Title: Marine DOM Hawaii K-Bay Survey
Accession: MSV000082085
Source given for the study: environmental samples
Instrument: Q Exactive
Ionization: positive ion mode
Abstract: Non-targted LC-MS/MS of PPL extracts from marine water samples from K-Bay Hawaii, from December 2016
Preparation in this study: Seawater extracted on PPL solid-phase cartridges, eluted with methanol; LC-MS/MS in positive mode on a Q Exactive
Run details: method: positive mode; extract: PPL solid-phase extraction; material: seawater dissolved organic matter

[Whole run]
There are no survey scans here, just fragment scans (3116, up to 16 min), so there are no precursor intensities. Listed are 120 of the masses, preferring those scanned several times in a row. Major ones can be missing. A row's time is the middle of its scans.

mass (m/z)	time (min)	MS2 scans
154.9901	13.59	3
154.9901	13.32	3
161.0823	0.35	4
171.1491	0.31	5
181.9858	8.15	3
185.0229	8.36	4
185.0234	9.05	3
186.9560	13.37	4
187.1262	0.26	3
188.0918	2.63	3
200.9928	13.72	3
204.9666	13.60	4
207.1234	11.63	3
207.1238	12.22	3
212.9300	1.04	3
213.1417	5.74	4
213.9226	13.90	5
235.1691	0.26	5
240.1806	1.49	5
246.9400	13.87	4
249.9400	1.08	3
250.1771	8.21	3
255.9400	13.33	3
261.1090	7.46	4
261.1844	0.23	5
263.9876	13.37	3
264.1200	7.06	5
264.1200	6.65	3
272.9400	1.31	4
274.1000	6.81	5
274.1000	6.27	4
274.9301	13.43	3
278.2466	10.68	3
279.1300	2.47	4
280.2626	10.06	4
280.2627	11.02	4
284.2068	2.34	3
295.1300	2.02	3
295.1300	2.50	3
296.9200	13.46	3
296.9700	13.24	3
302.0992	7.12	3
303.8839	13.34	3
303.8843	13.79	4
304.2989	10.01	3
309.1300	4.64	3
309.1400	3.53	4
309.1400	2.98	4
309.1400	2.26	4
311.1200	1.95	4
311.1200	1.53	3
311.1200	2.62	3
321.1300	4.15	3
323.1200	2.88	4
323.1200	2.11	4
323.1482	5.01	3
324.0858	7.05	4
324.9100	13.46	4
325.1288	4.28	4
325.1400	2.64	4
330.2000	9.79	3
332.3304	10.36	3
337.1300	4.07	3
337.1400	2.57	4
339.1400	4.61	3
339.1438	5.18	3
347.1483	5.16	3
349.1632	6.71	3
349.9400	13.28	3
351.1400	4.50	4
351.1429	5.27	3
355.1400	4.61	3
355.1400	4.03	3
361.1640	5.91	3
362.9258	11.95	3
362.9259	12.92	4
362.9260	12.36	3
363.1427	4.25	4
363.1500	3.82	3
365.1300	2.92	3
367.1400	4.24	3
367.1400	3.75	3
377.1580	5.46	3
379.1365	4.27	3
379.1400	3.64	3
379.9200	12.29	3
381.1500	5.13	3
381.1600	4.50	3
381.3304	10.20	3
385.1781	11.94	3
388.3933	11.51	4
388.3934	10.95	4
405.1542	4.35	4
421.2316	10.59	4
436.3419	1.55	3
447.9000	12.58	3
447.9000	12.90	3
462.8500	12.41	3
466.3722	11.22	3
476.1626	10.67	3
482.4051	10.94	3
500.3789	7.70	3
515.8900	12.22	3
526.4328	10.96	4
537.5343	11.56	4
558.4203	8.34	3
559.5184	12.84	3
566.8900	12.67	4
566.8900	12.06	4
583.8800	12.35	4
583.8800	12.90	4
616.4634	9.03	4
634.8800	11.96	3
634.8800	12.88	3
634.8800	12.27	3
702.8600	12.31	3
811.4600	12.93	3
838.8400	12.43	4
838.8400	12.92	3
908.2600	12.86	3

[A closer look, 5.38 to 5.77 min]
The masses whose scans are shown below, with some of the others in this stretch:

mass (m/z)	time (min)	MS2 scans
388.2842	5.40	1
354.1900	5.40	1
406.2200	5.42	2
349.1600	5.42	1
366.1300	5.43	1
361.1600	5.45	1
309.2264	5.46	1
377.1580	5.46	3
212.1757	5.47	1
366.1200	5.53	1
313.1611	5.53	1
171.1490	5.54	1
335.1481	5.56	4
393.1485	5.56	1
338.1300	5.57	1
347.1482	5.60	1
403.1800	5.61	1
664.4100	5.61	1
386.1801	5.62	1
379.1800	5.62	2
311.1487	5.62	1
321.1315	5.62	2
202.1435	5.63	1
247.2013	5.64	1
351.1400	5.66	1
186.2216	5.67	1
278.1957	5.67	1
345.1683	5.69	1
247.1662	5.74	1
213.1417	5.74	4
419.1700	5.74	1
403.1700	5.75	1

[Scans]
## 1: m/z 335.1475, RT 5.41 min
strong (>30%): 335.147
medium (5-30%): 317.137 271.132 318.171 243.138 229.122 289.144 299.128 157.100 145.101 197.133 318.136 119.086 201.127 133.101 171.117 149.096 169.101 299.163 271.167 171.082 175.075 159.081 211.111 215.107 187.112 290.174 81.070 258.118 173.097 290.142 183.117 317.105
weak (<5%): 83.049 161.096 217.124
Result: Best ion formula, uncertain: C18H23O6+. Confidence 0.84.
Annotated peaks: m/z 81.070 C6H9+; m/z 83.049 C5H7O+; m/z 119.086 C9H11+; m/z 133.101 C10H13+; m/z 145.101 C11H13+; m/z 149.096 C10H13O+; m/z 157.100 C12H13+; m/z 159.081 C11H11O+; m/z 161.096 C11H13O+; m/z 169.101 C13H13+; m/z 171.117 C13H15+; m/z 173.097 C12H13O+; m/z 175.075 C11H11O2+; m/z 183.117 C14H15+; m/z 187.112 C13H15O+; m/z 197.133 C15H17+; m/z 201.127 C14H17O+; m/z 211.111 C15H15O+; m/z 215.107 C14H15O2+; m/z 229.122 C15H17O2+; m/z 243.138 C16H19O2+; m/z 271.132 C17H19O3+; m/z 289.144 C17H21O4+; m/z 299.128 C18H19O4+; m/z 317.137 C18H21O5+; m/z 335.147 C18H23O6+ (precursor)

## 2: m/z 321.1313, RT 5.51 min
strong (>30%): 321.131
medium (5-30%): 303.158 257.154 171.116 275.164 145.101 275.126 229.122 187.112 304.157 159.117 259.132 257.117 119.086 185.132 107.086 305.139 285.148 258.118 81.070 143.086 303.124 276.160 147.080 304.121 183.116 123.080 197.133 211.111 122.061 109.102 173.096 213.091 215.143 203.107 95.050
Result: Mass differences fit CH2O2 to 275.126. By mass alone: 171.116 C13H15+, 159.117 C12H15+, 145.101 C11H13+, 143.086 C11H11+, 122.061 C7H8NO+, 119.086 C9H11+, 109.102 C8H13+, 107.086 C8H11+, 95.050 C6H7O+, 81.070 C6H9+.

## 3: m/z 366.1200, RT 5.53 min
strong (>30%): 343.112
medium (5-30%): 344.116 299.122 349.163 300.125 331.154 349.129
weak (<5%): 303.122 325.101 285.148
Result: Reads as metal adduct ion. Confidence 0.52.

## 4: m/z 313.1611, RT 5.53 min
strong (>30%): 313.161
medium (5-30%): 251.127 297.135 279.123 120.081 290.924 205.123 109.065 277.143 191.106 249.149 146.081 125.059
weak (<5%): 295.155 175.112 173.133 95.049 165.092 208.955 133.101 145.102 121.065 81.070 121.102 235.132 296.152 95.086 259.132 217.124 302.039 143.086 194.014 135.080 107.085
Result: By mass alone: 173.133 C13H17+, 146.081 C6H12NO3+, 143.086 C11H11+, 133.101 C10H13+, 121.102 C9H13+, 109.065 C7H9O+, 107.085 C8H11+, 95.086 C7H11+, 95.049 C6H7O+, 81.070 C6H9+.

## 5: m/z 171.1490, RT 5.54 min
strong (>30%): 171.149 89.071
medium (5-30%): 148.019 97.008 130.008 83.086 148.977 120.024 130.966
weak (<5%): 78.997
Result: C9H19N2O+; most likely C9H18N2O as [M+H]+. No structure assigned. This scan alone may not settle the call. Confidence 0.88.
Annotated peaks: m/z 83.086 C6H11+; m/z 89.071 C3H9N2O+; m/z 171.149 C9H19N2O+ (precursor)
Possible structures for C9H18N2O [M+H]+ (probability): 2-amino-N-cyclohexylpropanamide, CC(N)C(=O)NC1CCCCC1: 0.16; 1-Cyclohexyl-3-ethylurea, CCNC(=O)NC1CCCCC1: 0.06; none of these: 0.78

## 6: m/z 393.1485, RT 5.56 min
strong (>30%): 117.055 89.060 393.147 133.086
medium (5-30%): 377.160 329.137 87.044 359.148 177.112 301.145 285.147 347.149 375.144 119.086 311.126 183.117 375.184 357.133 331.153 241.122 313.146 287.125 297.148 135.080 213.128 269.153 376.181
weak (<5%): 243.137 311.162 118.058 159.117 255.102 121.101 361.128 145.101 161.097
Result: By mass alone: 119.086 C9H11+, 117.055 C5H9O3+, 89.060 C4H9O2+, 87.044 C4H7O2+.

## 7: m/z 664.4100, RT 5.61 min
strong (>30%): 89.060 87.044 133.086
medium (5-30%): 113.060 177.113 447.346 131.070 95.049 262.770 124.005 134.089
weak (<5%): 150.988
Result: C29H62NO15+; most likely C29H58O15 as [M+NH4]+. No structure assigned. Confidence 0.72.
Annotated peaks: m/z 87.044 C4H7O2+; m/z 89.060 C4H9O2+; m/z 95.049 C6H7O+; m/z 113.060 C6H9O2+; m/z 131.070 C6H11O3+; m/z 133.086 C6H13O3+; m/z 177.113 C8H17O4+
Possible structures for C29H58O15 [M+NH4]+ (probability): CCOC(=O)CCOCCOCCOCCOCCOCCOCCOCCOCCOCCOCCOCCOCCO: 0.48; OCCOCCOCCOCCOCCOCCOCCOCCOCCOCCOCCOCCOCCOCC1CO1: 0.06; CC1(C)OCC(COCOCCOCCOCCOCCOCCOCCOCCOCCOCCOCCOCCO)O1: 0.04; none of these: 0.42

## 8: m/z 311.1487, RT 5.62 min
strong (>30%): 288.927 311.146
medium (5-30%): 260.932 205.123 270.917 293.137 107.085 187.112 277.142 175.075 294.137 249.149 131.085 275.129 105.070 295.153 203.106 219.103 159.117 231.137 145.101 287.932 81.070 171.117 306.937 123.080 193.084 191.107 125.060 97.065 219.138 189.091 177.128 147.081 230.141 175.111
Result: Best ion formula, uncertain: C16H23O6+. Some main peaks are unassigned, so the spectrum may be mixed.

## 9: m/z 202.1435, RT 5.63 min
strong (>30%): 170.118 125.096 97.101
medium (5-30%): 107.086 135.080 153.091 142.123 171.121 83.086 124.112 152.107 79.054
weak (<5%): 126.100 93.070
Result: C10H20NO3+; most likely C10H19NO3 as [M+H]+. No structure assigned. Confidence 0.99. Class: Fatty Acyls.
Annotated peaks: m/z 79.054 C6H7+; m/z 83.086 C6H11+; m/z 93.070 C7H9+; m/z 97.101 C7H13+; m/z 107.086 C8H11+; m/z 124.112 C8H14N+; m/z 125.096 C8H13O+; m/z 135.080 C9H11O+; m/z 142.123 C8H16NO+; m/z 152.107 C9H14NO+; m/z 153.091 C9H13O2+; m/z 170.118 C9H16NO2+
Possible structures for C10H19NO3 [M+H]+ (probability): methyl 9-amino-9-oxononanoate, COC(=O)CCCCCCCC(N)=O: 0.42; 10-amino-10-oxodecanoic acid, NC(=O)CCCCCCCCC(=O)O: 0.03; 8-amino-3,6-dimethyl-8-oxooctanoic acid, CC(CCC(C)CC(=O)O)CC(N)=O: 0.03; none of these: 0.52

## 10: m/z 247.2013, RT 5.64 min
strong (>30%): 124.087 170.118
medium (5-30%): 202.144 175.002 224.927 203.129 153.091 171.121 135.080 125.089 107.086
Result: Best ion formula, uncertain: C12H27N2O3+.

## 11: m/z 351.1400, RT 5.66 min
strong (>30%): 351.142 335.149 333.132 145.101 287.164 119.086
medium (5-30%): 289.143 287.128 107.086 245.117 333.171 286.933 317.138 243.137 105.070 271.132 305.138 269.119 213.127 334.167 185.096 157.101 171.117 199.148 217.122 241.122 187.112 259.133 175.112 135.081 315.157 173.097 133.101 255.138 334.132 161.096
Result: By mass alone: 171.117 C13H15+, 157.101 C12H13+, 145.101 C11H13+, 135.081 C9H11O+, 133.101 C10H13+, 119.086 C9H11+, 107.086 C8H11+, 105.070 C8H9+.

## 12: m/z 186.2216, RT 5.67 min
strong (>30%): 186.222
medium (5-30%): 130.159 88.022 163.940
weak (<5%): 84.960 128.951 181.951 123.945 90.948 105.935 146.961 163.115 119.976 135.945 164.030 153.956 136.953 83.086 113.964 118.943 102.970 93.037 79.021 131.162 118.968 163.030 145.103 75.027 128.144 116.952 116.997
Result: Best ion formula, uncertain: C12H28N+.

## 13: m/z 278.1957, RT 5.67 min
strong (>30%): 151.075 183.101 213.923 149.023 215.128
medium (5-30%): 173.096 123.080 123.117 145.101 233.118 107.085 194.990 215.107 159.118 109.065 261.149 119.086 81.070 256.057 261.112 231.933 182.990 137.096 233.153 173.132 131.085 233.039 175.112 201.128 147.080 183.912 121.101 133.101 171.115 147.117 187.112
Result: By mass alone: 159.118 C12H15+, 147.117 C11H15+, 145.101 C11H13+, 121.101 C9H13+, 119.086 C9H11+, 81.070 C6H9+.

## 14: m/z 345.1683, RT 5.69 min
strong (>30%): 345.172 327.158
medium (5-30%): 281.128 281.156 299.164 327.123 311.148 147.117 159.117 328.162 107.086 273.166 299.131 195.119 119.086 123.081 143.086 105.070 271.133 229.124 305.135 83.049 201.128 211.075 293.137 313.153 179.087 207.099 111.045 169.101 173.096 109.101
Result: Mass differences fit H2O to 327.158, CH2O2 to 299.164. By mass alone: 169.101 C13H13+, 159.117 C12H15+, 147.117 C11H15+, 143.086 C11H11+, 123.081 C8H11O+, 119.086 C9H11+, 111.045 C6H7O2+, 109.101 C8H13+, 107.086 C8H11+, 105.070 C8H9+, 83.049 C5H7O+.

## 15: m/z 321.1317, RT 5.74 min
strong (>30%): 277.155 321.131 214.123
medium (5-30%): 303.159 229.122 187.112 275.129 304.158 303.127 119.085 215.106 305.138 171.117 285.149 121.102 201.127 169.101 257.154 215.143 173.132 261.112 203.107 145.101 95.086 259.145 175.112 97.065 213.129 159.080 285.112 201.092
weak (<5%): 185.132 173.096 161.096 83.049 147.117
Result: By mass alone: 173.132 C13H17+, 171.117 C13H15+, 169.101 C13H13+, 145.101 C11H13+, 121.102 C9H13+, 119.085 C9H11+, 97.065 C6H9O+, 95.086 C7H11+.

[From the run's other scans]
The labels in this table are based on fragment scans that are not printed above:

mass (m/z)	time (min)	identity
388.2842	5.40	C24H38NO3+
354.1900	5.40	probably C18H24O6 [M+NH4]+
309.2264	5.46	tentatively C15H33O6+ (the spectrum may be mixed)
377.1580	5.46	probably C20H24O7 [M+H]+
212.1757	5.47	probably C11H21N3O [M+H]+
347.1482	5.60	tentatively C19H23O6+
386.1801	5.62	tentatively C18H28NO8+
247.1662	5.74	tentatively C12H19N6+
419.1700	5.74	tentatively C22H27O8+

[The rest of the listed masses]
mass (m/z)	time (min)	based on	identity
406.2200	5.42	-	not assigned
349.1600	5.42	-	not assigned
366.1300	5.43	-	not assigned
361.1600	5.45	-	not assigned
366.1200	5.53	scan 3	probably a metal adduct ion
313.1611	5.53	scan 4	not assigned
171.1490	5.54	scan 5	probably C9H18N2O [M+H]+
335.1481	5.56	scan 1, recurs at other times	tentatively C18H23O6+ (perhaps background, or a peak's tail)
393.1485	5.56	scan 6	not assigned
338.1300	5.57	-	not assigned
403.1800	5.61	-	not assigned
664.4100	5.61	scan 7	probably C29H58O15 [M+NH4]+
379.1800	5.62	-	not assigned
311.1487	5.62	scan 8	tentatively C16H23O6+ (the spectrum may be mixed)
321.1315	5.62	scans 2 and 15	not assigned
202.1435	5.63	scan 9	probably C10H19NO3 [M+H]+
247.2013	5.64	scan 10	tentatively C12H27N2O3+
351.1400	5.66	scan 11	not assigned
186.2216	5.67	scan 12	tentatively C12H28N+
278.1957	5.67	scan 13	not assigned
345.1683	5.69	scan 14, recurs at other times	not assigned (perhaps background, or a peak's tail)
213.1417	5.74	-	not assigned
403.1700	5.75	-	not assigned